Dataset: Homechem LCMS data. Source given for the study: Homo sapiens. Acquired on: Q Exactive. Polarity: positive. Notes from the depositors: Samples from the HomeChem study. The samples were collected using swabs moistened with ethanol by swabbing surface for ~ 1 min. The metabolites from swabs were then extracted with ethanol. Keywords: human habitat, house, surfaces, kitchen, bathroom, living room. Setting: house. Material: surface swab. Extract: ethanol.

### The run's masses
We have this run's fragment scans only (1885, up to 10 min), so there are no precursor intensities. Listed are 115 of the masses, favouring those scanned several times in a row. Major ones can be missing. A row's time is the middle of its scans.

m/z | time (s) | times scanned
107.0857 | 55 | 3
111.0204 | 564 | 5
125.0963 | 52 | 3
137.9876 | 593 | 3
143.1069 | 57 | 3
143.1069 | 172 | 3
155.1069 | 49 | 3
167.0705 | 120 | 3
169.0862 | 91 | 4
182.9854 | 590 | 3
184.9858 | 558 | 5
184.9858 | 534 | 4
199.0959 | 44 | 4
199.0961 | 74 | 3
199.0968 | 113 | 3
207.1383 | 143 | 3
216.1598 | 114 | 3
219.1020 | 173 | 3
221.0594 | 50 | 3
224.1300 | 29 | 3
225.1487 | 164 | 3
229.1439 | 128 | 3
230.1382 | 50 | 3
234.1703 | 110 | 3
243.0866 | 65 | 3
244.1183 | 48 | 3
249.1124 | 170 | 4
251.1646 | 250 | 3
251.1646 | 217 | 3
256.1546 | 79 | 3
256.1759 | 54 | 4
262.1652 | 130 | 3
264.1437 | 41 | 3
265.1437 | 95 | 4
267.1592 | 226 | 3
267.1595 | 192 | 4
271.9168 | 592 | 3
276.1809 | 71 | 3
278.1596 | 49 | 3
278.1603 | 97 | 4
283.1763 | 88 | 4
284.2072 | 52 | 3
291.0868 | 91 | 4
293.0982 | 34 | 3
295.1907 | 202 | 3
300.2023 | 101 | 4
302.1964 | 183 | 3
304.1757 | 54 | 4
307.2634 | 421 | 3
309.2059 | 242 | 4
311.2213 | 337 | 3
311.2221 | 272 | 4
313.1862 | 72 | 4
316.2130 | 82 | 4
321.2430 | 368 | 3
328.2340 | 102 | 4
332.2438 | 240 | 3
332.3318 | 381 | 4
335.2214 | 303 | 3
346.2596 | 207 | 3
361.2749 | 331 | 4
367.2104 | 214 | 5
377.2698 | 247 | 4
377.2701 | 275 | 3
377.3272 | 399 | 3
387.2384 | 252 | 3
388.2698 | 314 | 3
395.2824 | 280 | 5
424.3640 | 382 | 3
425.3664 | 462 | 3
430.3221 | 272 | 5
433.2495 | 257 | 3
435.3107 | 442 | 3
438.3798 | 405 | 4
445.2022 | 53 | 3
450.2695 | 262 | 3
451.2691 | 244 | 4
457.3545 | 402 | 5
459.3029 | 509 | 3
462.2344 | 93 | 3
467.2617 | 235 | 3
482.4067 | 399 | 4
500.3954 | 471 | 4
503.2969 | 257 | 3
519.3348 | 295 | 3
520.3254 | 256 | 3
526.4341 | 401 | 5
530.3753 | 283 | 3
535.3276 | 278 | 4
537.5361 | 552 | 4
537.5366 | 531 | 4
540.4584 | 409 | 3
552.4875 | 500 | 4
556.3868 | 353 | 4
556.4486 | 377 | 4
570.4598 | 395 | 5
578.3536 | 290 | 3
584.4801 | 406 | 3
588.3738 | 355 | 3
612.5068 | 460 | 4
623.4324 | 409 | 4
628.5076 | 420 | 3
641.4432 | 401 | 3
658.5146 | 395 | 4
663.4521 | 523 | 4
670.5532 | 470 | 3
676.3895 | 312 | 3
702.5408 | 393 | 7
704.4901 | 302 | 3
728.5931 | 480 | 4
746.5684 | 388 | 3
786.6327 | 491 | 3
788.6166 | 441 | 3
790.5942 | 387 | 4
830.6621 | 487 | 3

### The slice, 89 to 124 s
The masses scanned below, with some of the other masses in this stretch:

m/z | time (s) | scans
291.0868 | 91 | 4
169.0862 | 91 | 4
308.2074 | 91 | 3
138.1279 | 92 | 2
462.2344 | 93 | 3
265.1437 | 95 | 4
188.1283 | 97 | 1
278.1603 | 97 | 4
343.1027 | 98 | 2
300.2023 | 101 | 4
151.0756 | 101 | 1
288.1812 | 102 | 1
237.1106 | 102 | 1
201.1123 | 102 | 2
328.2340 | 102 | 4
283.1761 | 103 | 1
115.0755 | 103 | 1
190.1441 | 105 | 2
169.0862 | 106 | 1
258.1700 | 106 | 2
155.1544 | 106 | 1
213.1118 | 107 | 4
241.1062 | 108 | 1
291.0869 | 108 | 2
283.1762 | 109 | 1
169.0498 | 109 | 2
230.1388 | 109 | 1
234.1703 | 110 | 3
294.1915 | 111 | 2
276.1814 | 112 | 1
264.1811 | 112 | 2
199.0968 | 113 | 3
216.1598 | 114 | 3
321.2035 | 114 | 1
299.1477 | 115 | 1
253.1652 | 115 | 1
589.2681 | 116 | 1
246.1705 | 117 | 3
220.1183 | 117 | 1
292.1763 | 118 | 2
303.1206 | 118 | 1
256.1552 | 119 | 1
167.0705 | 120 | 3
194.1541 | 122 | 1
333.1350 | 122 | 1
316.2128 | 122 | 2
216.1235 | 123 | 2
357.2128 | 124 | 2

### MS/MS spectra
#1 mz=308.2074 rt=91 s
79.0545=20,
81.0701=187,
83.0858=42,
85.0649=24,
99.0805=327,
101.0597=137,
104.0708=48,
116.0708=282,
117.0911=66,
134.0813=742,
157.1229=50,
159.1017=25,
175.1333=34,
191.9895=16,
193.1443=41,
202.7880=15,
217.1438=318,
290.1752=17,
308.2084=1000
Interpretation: Tentative composition C14H30NO6+. Estimated probability 0.64.
Peak formulas, by exact mass:
  m/z 81.0701 C6H9+
  m/z 83.0858 C6H11+
  m/z 99.0805 C6H11O+
  m/z 101.0597 C5H9O2+
  m/z 104.0708 C4H10NO2+
  m/z 116.0708 C5H10NO2+
  m/z 117.0911 C6H13O2+
  m/z 134.0813 C5H12NO3+
  m/z 157.1229 C9H17O2+
  m/z 175.1333 C9H19O3+
  m/z 193.1443 C9H21O4+
  m/z 217.1438 C11H21O4+ loss of C3H9NO2
  m/z 308.2084 C14H30NO6+ (precursor)

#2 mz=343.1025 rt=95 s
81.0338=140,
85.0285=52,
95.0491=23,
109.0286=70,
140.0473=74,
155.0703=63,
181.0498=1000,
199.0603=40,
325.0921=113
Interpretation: [M+H-H2O]+ of C15H20O10; a weak lead is COc1cc(C(=O)OCC2OC(O)C(O)C(O)C2O)cc(OC)c1O or something close to it. Estimated probability 0.59. Likely class: Tannins.
Peak formulas, by exact mass:
  m/z 81.0338 C5H5O+
  m/z 85.0285 C4H5O2+
  m/z 109.0286 C6H5O2+
  m/z 155.0703 C8H11O3+
  m/z 181.0498 C9H9O4+
  m/z 325.0921 C15H17O8+ loss of H2O

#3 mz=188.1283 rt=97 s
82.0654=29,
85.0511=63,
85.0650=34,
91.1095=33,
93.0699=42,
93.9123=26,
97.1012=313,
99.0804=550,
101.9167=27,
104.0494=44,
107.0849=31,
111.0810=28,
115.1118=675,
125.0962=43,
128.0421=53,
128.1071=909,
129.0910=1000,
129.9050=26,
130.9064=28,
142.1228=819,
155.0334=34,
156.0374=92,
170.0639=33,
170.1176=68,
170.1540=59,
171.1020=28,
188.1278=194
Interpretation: Tentatively 2-amino-4-oxononanoic acid, CCCCCC(=O)CC(N)C(=O)O (C9H17NO3, [M+H]+). Estimated probability 0.51.
Chance of each structure for C9H17NO3 [M+H]+:
  2-amino-4-oxononanoic acid, CCCCCC(=O)CC(N)C(=O)O, p=51%
  not listed, p=49%
Peak formulas, by exact mass:
  m/z 93.0699 C7H9+
  m/z 97.1012 C7H13+ loss of C2H5NO3
  m/z 99.0804 C6H11O+ loss of C3H7NO2
  m/z 104.0494 C7H6N+
  m/z 115.1118 C7H15O+ loss of C2H3NO2
  m/z 125.0962 C8H13O+ loss of CH5NO2
  m/z 128.1071 C7H14NO+ loss of C2H4O2
  m/z 129.0910 C7H13O2+ loss of C2H5NO
  m/z 142.1228 C8H16NO+ loss of CH2O2
  m/z 170.1176 C9H16NO2+ loss of H2O
  m/z 188.1278 C9H18NO3+ (precursor)

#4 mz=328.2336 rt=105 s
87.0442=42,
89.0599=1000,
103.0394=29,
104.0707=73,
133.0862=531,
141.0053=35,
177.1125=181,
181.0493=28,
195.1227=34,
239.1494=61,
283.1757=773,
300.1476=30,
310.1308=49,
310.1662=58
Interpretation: Tentatively CCOCCOCCOCCOCCOCCOCCO (C14H30O7, [M+NH4]+). Estimated probability 0.62. Likely class: Organooxygen compounds.
Chance of each structure for C14H30O7 [M+NH4]+:
  CCOCCOCCOCCOCCOCCOCCO, p=62%
  not listed, p=38%
Peak formulas, by exact mass:
  m/z 87.0442 C4H7O2+
  m/z 89.0599 C4H9O2+
  m/z 133.0862 C6H13O3+
  m/z 177.1125 C8H17O4+
  m/z 239.1494 C10H23O6+ loss of C4H11NO
  m/z 283.1757 C12H27O7+ loss of C2H7N

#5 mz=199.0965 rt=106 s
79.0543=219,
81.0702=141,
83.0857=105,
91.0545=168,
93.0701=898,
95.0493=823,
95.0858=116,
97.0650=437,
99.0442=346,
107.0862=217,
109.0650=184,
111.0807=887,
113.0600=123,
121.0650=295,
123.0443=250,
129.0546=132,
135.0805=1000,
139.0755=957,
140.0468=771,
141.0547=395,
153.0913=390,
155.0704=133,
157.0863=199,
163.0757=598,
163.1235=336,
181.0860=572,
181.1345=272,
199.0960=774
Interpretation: Ion C10H15O4+, likely [M+H]+ of C10H14O4; structure open. Estimated probability 0.85.
Peak formulas, by exact mass:
  m/z 79.0543 C6H7+
  m/z 81.0702 C6H9+
  m/z 83.0857 C6H11+
  m/z 91.0545 C7H7+
  m/z 93.0701 C7H9+
  m/z 95.0493 C6H7O+
  m/z 95.0858 C7H11+
  m/z 97.0650 C6H9O+
  m/z 99.0442 C5H7O2+
  m/z 107.0862 C8H11+ loss of C2H4O4
  m/z 109.0650 C7H9O+ loss of C3H6O3
  m/z 111.0807 C7H11O+ loss of C3H4O3
  m/z 113.0600 C6H9O2+ loss of C4H6O2
  m/z 121.0650 C8H9O+ loss of C2H6O3
  m/z 123.0443 C7H7O2+ loss of C3H8O2
  m/z 129.0546 C6H9O3+ loss of C4H6O
  m/z 135.0805 C9H11O+ loss of CH2O2 + H2O
  m/z 139.0755 C8H11O2+ loss of C2H4O2
  m/z 140.0468 C7H8O3+•
  m/z 141.0547 C7H9O3+ loss of C3H6O
  m/z 153.0913 C9H13O2+ loss of CH2O2
  m/z 155.0704 C8H11O3+ loss of C2H4O
  m/z 157.0863 C8H13O3+ loss of C2H2O
  m/z 163.0757 C10H11O2+ loss of 2 H2O
  m/z 181.0860 C10H13O3+ loss of H2O
  m/z 199.0960 C10H15O4+ (precursor)

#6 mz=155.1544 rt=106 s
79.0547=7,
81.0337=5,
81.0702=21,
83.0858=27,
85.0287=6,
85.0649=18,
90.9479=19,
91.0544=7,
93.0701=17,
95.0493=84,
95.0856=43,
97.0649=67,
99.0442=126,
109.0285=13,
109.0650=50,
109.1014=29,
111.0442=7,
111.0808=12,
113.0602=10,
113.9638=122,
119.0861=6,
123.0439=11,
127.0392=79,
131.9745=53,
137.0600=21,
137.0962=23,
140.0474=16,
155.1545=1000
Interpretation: Tentative composition C9H19N2+. Another ion of the same compound would help confirm this.

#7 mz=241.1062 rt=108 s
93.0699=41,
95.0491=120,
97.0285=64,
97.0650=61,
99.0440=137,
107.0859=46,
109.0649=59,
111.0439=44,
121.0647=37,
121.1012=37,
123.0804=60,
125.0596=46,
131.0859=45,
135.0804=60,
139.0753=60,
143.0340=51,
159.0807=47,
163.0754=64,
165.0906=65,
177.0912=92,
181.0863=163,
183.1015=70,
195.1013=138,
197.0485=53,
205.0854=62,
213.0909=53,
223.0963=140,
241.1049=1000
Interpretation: Precursor loses H2O to 223.0963, CH2O2 to 195.1013, CH2O2 + H2O to 177.0912, C6H10O4 to 95.0491. Small ions: 135.0804 C9H11O+, 131.0859 C10H11+, 125.0596 C7H9O2+, 123.0804 C8H11O+, 121.1012 C9H13+, 121.0647 C8H9O+, 111.0439 C6H7O2+, 109.0649 C7H9O+, 107.0859 C8H11+, 99.0440 C5H7O2+, 97.0650 C6H9O+, 97.0285 C5H5O2+, 95.0491 C6H7O+, 93.0699 C7H9+. No confident formula. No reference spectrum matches.

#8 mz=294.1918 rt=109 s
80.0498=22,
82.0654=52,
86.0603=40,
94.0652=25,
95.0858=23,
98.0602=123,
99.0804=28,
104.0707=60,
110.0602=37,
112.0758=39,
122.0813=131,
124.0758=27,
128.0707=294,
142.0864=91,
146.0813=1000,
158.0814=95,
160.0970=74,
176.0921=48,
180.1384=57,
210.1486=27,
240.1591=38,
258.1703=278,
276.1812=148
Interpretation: Ion formula C13H28NO6+; adduct and structure open. Estimated probability 1.00.
Peak formulas, by exact mass:
  m/z 82.0654 C5H8N+
  m/z 86.0603 C4H8NO+
  m/z 98.0602 C5H8NO+
  m/z 104.0707 C4H10NO2+
  m/z 122.0813 C4H12NO3+
  m/z 128.0707 C6H10NO2+
  m/z 142.0864 C7H12NO2+
  m/z 146.0813 C6H12NO3+
  m/z 158.0814 C7H12NO3+
  m/z 160.0970 C7H14NO3+
  m/z 176.0921 C7H14NO4+
  m/z 180.1384 C11H18NO+
  m/z 258.1703 C13H24NO4+ loss of 2 H2O
  m/z 276.1812 C13H26NO5+ loss of H2O

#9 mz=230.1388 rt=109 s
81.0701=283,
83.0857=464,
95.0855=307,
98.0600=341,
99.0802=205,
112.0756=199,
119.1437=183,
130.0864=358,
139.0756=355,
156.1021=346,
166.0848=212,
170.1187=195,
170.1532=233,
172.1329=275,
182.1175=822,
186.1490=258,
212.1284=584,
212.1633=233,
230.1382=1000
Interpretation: Ion C11H20NO4+, likely [M+H]+ of C11H19NO4; structure open. Estimated probability 0.91. Likely class: Carboxylic acids and derivatives.
Chance of each structure for C11H19NO4 [M+H]+:
  Boc-isonipecotic acid, CC(C)(C)OC(=O)N1CCC(C(=O)O)CC1, p=17%
  CC(C)C1OCN2C(=O)C(C)C(O)C12CO, p=4%
  not listed, p=79%
Peak formulas, by exact mass:
  m/z 81.0701 C6H9+
  m/z 83.0857 C6H11+
  m/z 95.0855 C7H11+
  m/z 98.0600 C5H8NO+
  m/z 99.0802 C6H11O+
  m/z 112.0756 C6H10NO+
  m/z 130.0864 C6H12NO2+
  m/z 139.0756 C8H11O2+ loss of C3H9NO2
  m/z 156.1021 C8H14NO2+ loss of C3H6O2
  m/z 170.1187 C9H16NO2+ loss of C2H4O2
  m/z 172.1329 C9H18NO2+ loss of C2H2O2
  m/z 182.1175 C10H16NO2+ loss of CH4O2
  m/z 186.1490 C10H20NO2+ loss of CO2
  m/z 212.1284 C11H18NO3+ loss of H2O
  m/z 230.1382 C11H20NO4+ (precursor)

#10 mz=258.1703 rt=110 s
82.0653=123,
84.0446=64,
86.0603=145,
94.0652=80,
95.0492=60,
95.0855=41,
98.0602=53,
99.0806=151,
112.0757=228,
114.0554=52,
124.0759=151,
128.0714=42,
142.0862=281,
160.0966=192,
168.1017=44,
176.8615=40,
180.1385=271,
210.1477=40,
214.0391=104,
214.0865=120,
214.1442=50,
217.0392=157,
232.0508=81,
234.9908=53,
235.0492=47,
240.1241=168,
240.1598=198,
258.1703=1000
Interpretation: Tentative composition C13H24NO4+. Estimated probability 0.89.
Peak formulas, by exact mass:
  m/z 82.0653 C5H8N+
  m/z 84.0446 C4H6NO+
  m/z 86.0603 C4H8NO+
  m/z 94.0652 C6H8N+
  m/z 95.0492 C6H7O+
  m/z 95.0855 C7H11+
  m/z 98.0602 C5H8NO+
  m/z 99.0806 C6H11O+
  m/z 112.0757 C6H10NO+
  m/z 114.0554 C5H8NO2+
  m/z 124.0759 C7H10NO+
  m/z 128.0714 C6H10NO2+
  m/z 142.0862 C7H12NO2+
  m/z 160.0966 C7H14NO3+ loss of C6H10O
  m/z 168.1017 C9H14NO2+ loss of C4H10O2
  m/z 180.1385 C11H18NO+ loss of C2H6O3
  m/z 214.1442 C11H20NO3+ loss of C2H4O
  m/z 240.1598 C13H22NO3+ loss of H2O
  m/z 258.1703 C13H24NO4+ (precursor)

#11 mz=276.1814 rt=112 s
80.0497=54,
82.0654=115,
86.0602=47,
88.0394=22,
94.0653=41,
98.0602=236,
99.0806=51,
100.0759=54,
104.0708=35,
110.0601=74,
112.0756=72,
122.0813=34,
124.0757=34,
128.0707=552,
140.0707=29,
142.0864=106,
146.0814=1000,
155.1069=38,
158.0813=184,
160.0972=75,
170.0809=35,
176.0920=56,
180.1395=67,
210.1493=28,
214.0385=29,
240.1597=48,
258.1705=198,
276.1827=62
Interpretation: Ion formula C13H26NO5+; adduct and structure open. Estimated probability 0.99.
Peak formulas, by exact mass:
  m/z 80.0497 C5H6N+
  m/z 82.0654 C5H8N+
  m/z 86.0602 C4H8NO+
  m/z 94.0653 C6H8N+
  m/z 98.0602 C5H8NO+
  m/z 99.0806 C6H11O+
  m/z 100.0759 C5H10NO+
  m/z 110.0601 C6H8NO+
  m/z 112.0756 C6H10NO+
  m/z 128.0707 C6H10NO2+
  m/z 142.0864 C7H12NO2+
  m/z 146.0814 C6H12NO3+
  m/z 158.0813 C7H12NO3+
  m/z 160.0972 C7H14NO3+
  m/z 176.0920 C7H14NO4+
  m/z 240.1597 C13H22NO3+ loss of 2 H2O
  m/z 258.1705 C13H24NO4+ loss of H2O
  m/z 276.1827 C13H26NO5+ (precursor)

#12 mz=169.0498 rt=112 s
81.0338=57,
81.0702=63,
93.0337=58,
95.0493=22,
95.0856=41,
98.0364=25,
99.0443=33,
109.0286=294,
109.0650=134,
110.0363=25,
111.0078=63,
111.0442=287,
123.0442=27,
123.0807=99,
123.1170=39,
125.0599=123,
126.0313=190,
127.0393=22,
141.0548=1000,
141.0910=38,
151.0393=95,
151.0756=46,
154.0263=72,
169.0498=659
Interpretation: Ion formula C8H9O4+; adduct and structure open. Estimated probability 1.00.
Peak formulas, by exact mass:
  m/z 81.0338 C5H5O+ loss of C3H4O3
  m/z 81.0702 C6H9+ loss of C2O4
  m/z 93.0337 C6H5O+ loss of C2H4O3
  m/z 109.0286 C6H5O2+ loss of C2H4O2
  m/z 111.0078 C5H3O3+ loss of C3H6O
  m/z 111.0442 C6H7O2+ loss of C2H2O2
  m/z 125.0599 C7H9O2+ loss of CO2
  m/z 126.0313 C6H6O3+•
  m/z 141.0548 C7H9O3+ loss of CO
  m/z 151.0393 C8H7O3+ loss of H2O
  m/z 169.0498 C8H9O4+ (precursor)

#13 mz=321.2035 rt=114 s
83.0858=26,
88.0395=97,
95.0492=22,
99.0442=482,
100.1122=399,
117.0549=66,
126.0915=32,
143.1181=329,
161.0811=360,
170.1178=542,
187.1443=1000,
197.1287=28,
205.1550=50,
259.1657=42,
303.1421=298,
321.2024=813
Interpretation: Ion C14H29N2O6+, likely [M+H]+ of C14H28N2O6; structure open. Estimated probability 0.95.
Peak formulas, by exact mass:
  m/z 88.0395 C3H6NO2+
  m/z 99.0442 C5H7O2+
  m/z 100.1122 C6H14N+
  m/z 117.0549 C5H9O3+
  m/z 143.1181 C7H15N2O+
  m/z 161.0811 C7H13O4+
  m/z 170.1178 C9H16NO2+
  m/z 187.1443 C9H19N2O2+
  m/z 205.1550 C9H21N2O3+
  m/z 259.1657 C12H23N2O4+ loss of C2H6O2
  m/z 321.2024 C14H29N2O6+ (precursor)

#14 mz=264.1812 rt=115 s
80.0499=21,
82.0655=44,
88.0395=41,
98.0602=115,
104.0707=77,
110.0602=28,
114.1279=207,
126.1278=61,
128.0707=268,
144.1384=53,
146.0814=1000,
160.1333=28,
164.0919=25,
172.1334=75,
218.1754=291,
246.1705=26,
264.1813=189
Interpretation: Ion C12H26NO5+, likely [M+H]+ of C12H25NO5; structure open. Estimated probability 0.94.
Peak formulas, by exact mass:
  m/z 82.0655 C5H8N+
  m/z 88.0395 C3H6NO2+
  m/z 98.0602 C5H8NO+
  m/z 104.0707 C4H10NO2+
  m/z 114.1279 C7H16N+
  m/z 126.1278 C8H16N+
  m/z 128.0707 C6H10NO2+
  m/z 144.1384 C8H18NO+
  m/z 146.0814 C6H12NO3+
  m/z 172.1334 C9H18NO2+ loss of C3H8O3
  m/z 218.1754 C11H24NO3+ loss of CH2O2
  m/z 264.1813 C12H26NO5+ (precursor)

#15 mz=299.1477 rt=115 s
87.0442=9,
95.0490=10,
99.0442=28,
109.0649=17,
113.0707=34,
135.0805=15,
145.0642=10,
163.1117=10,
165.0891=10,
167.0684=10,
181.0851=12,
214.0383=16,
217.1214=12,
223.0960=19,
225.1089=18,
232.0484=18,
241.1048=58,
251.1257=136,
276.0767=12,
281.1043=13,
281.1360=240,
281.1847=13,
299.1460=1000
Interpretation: Ion C13H24NaO6+, likely [M+Na]+ of C13H24O6; structure open. Estimated probability 0.91.
Peak formulas, by exact mass:
  m/z 95.0490 C6H7O+
  m/z 99.0442 C5H7O2+
  m/z 109.0649 C7H9O+
  m/z 135.0805 C9H11O+
  m/z 145.0642 C10H9O+
  m/z 163.1117 C11H15O+
  m/z 165.0891 C8H14NaO2+
  m/z 241.1048 C10H18NaO5+ loss of C3H6O
  m/z 251.1257 C12H20NaO4+ loss of CH4O2
  m/z 281.1360 C13H22NaO5+ loss of H2O
  m/z 299.1460 C13H24NaO6+ (precursor)

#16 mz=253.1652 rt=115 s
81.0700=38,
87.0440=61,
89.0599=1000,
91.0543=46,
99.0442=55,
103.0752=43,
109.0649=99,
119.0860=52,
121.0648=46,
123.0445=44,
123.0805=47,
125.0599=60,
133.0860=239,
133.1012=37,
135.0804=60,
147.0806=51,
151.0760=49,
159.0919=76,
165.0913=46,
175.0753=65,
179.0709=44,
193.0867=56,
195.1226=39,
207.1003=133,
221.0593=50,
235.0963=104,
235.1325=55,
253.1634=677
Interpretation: Small ions: 133.0860 C6H13O3+, 89.0599 C4H9O2+. Often a marker: 133.0860 (polyethylene glycol unit), 89.0599 (polyethylene glycol unit); isomers are possible. Candidate ion formulas, none certain: C11H25O6+, score 0.34. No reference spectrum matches.

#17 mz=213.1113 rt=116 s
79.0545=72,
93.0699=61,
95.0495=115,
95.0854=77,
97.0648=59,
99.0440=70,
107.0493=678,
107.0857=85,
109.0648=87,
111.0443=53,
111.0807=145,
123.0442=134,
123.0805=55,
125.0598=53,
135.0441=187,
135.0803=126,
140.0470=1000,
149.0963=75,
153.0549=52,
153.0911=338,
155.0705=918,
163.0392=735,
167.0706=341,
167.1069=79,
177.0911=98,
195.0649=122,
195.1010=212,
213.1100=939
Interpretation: Precursor loses H2O to 195.1010, C2H4O2 to 153.0911. Small ions: 155.0705 C8H11O3+, 153.0549 C8H9O3+, 149.0963 C10H13O+, 135.0803 C9H11O+, 125.0598 C7H9O2+, 123.0805 C8H11O+, 123.0442 C7H7O2+, 111.0807 C7H11O+, 111.0443 C6H7O2+, 109.0648 C7H9O+, 107.0857 C8H11+, 107.0493 C7H7O+, 99.0440 C5H7O2+, 97.0648 C6H9O+, 95.0854 C7H11+, 95.0495 C6H7O+, 93.0699 C7H9+, 79.0545 C6H7+. No confident formula. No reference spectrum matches.

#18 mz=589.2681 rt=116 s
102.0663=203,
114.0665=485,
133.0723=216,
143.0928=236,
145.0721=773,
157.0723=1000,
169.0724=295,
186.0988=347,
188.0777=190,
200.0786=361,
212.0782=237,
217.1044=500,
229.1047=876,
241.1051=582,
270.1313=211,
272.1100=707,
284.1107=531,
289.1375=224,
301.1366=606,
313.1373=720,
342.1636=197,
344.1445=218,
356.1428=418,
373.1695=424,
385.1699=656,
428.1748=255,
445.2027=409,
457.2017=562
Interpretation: Small ions: 169.0724 C6H9N4O2+, 143.0928 C5H11N4O+, 114.0665 C4H8N3O+, 102.0663 C3H8N3O+. Candidate ion formulas, none certain: C20H41N6O14+, score 0.18. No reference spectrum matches.

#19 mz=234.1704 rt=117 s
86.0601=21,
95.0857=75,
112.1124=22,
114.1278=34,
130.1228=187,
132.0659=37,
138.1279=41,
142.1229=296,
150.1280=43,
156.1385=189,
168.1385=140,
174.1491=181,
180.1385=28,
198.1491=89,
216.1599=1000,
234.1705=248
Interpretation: Ion C11H24NO4+, likely [M+H]+ of C11H23NO4; structure open. Estimated probability 0.98.
Chance of each structure for C11H23NO4 [M+H]+:
  CCCCCC(O)C1NC(CO)C(O)C1O, p=19%
  Sinbaglustat, CCCCCN1CC(O)C(O)C(O)C1CO, p=7%
  not listed, p=74%
Peak formulas, by exact mass:
  m/z 95.0857 C7H11+
  m/z 130.1228 C7H16NO+
  m/z 138.1279 C9H16N+
  m/z 142.1229 C8H16NO+ loss of C3H8O3
  m/z 150.1280 C10H16N+
  m/z 156.1385 C9H18NO+ loss of C2H6O3
  m/z 168.1385 C10H18NO+
  m/z 174.1491 C9H20NO2+ loss of C2H4O2
  m/z 198.1491 C11H20NO2+ loss of 2 H2O
  m/z 216.1599 C11H22NO3+ loss of H2O
  m/z 234.1705 C11H24NO4+ (precursor)

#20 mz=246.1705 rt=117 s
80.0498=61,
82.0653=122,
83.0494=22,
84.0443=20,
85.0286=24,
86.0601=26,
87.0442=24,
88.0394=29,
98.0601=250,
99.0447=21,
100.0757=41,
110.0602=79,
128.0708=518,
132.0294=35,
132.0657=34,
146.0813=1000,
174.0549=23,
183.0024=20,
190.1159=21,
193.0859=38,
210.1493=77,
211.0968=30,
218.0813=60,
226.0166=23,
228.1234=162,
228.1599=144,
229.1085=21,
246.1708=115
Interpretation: Elutes with scan 14, and together they fit one molecule, C12H25NO5, as [M+H]+ there and [M+H-H2O]+ here. That would make the ion C12H24NO4+.
Peak formulas, by exact mass:
  m/z 80.0498 C5H6N+
  m/z 82.0653 C5H8N+
  m/z 98.0601 C5H8NO+
  m/z 100.0757 C5H10NO+
  m/z 110.0602 C6H8NO+
  m/z 128.0708 C6H10NO2+
  m/z 146.0813 C6H12NO3+
  m/z 210.1493 C12H20NO2+ loss of 2 H2O
  m/z 228.1599 C12H22NO3+ loss of H2O
  m/z 246.1708 C12H24NO4+ (precursor)

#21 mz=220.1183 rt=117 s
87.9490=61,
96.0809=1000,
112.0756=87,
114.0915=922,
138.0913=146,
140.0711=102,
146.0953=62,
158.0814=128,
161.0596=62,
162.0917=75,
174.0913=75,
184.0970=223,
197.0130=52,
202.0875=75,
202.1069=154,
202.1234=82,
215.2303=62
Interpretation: Ion C9H18NO5+, likely [M+H]+ of C9H17NO5; structure open. Estimated probability 0.94.
Peak formulas, by exact mass:
  m/z 96.0809 C6H10N+
  m/z 112.0756 C6H10NO+
  m/z 114.0915 C6H12NO+
  m/z 138.0913 C8H12NO+
  m/z 140.0711 C7H10NO2+
  m/z 158.0814 C7H12NO3+ loss of C2H6O2
  m/z 184.0970 C9H14NO3+ loss of 2 H2O
  m/z 202.1069 C9H16NO4+ loss of H2O

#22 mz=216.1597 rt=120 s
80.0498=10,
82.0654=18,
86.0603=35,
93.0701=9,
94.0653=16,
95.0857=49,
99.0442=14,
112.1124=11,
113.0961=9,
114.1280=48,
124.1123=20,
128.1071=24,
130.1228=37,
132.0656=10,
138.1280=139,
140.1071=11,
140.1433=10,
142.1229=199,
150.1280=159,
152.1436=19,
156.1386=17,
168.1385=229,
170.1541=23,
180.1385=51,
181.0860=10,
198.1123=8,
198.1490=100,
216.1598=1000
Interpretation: Elutes with scan 19, and together they fit one molecule, C11H23NO4, as [M+H]+ there and [M+H-H2O]+ here. The ion is then C11H22NO3+.
Peak formulas, by exact mass:
  m/z 80.0498 C5H6N+
  m/z 82.0654 C5H8N+
  m/z 86.0603 C4H8NO+
  m/z 94.0653 C6H8N+
  m/z 95.0857 C7H11+
  m/z 99.0442 C5H7O2+
  m/z 112.1124 C7H14N+
  m/z 114.1280 C7H16N+
  m/z 124.1123 C8H14N+ loss of C3H8O3
  m/z 128.1071 C7H14NO+ loss of C4H8O2
  m/z 130.1228 C7H16NO+ loss of C4H6O2
  m/z 132.0656 C5H10NO3+ loss of C6H12
  m/z 138.1280 C9H16N+ loss of C2H6O3
  m/z 140.1071 C8H14NO+ loss of C3H8O2
  m/z 140.1433 C9H18N+ loss of C2H4O3
  m/z 142.1229 C8H16NO+ loss of C3H6O2
  m/z 150.1280 C10H16N+
  m/z 152.1436 C10H18N+ loss of CH2O2 + H2O
  m/z 156.1386 C9H18NO+ loss of C2H4O2
  m/z 168.1385 C10H18NO+ loss of CH4O2
  m/z 170.1541 C10H20NO+ loss of CH2O2
  m/z 180.1385 C11H18NO+ loss of 2 H2O
  m/z 198.1490 C11H20NO2+ loss of H2O
  m/z 216.1598 C11H22NO3+ (precursor)

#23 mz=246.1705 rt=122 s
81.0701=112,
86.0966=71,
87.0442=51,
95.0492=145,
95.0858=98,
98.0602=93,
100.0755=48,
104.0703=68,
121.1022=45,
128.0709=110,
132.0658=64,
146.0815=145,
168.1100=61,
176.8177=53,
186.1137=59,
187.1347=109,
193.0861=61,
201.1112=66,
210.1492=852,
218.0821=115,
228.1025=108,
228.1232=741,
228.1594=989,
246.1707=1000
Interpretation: Appears at about the same time as scan 14, and the two masses fit one molecule, C12H25NO5, as [M+H]+ there and [M+H-H2O]+ here. So this ion is probably C12H24NO4+.
Peak formulas, by exact mass:
  m/z 81.0701 C6H9+
  m/z 86.0966 C5H12N+
  m/z 87.0442 C4H7O2+
  m/z 95.0492 C6H7O+
  m/z 95.0858 C7H11+
  m/z 98.0602 C5H8NO+
  m/z 100.0755 C5H10NO+
  m/z 104.0703 C4H10NO2+
  m/z 121.1022 C9H13+
  m/z 128.0709 C6H10NO2+
  m/z 132.0658 C5H10NO3+
  m/z 146.0815 C6H12NO3+
  m/z 186.1137 C9H16NO3+ loss of C3H8O
  m/z 210.1492 C12H20NO2+ loss of 2 H2O
  m/z 228.1594 C12H22NO3+ loss of H2O
  m/z 246.1707 C12H24NO4+ (precursor)

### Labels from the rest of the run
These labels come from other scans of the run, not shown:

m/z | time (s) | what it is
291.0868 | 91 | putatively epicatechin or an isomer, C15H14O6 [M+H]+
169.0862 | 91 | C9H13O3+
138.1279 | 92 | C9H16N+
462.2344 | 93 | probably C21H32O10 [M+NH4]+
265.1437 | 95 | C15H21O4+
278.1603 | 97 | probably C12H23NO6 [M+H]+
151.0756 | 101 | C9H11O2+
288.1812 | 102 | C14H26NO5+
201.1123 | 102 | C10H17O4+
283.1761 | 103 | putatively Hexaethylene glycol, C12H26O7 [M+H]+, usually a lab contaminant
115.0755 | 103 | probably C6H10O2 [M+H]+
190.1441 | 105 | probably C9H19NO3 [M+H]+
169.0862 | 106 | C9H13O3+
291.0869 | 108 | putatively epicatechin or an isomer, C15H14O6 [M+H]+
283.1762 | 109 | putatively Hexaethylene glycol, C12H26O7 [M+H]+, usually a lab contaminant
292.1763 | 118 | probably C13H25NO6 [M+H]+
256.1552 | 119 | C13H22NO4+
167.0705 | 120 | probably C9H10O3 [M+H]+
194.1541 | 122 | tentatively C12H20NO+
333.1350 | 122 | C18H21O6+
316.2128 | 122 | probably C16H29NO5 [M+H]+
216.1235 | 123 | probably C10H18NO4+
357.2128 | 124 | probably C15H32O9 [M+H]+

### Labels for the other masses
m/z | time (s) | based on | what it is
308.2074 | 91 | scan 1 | tentatively C14H30NO6+
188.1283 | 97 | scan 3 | tentatively 2-amino-4-oxononanoic acid, C9H17NO3 [M+H]+
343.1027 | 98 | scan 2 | tentatively COc1cc(C(=O)OCC2OC(O)C(O)C(O)C2O)cc(OC)c1O or an isomer, C15H20O10 [M+H-H2O]+
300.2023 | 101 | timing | probably [M+NH4]+ of the molecule that gives 283.1761 (putatively Hexaethylene glycol), usually a lab contaminant
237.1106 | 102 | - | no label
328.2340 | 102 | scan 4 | tentatively CCOCCOCCOCCOCCOCCOCCO, C14H30O7 [M+NH4]+, usually a lab contaminant
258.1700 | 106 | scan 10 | tentatively C13H24NO4+
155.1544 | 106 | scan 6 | tentatively C9H19N2+
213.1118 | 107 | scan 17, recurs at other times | no label (perhaps background, or a peak's tail)
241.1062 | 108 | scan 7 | no label
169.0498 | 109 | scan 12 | C8H9O4+
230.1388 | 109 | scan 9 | probably C11H19NO4 [M+H]+
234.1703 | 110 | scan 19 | probably C11H23NO4 [M+H]+
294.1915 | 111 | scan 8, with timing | probably [M+NH4]+ of the molecule that gives 299.1477 (C13H24O6)
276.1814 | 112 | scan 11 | C13H26NO5+
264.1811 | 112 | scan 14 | probably C12H25NO5 [M+H]+
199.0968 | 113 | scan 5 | probably C10H14O4 [M+H]+
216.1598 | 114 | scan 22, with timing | probably [M+H-H2O]+ of the molecule that gives 234.1703 (C11H23NO4)
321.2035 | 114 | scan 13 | probably C14H28N2O6 [M+H]+
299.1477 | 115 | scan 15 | probably C13H24O6 [M+Na]+
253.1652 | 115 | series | probably a PEG-type polymer or detergent, one of a series 44.026 Da apart in neutral mass
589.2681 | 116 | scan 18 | no label
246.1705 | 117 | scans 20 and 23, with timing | probably [M+H-H2O]+ of the molecule that gives 264.1811 (C12H25NO5)
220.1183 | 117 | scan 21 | probably C9H17NO5 [M+H]+
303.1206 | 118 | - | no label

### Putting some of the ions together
- At 103 s, 2 masses probably come from one molecule, putatively Hexaethylene glycol (C12H26O7), usually a lab contaminant: 283.1761 [M+H]+ and 300.2023 [M+NH4]+.
- At 110 s, 2 masses probably come from one molecule, C11H23NO4: 234.1703 [M+H]+ and 216.1598 [M+H-H2O]+.
- At 112 s, 2 masses probably come from one molecule, C12H25NO5: 264.1811 [M+H]+ and 246.1705 [M+H-H2O]+.
- At 115 s, 2 masses probably come from one molecule, C13H24O6: 299.1477 [M+Na]+ and 294.1915 [M+NH4]+.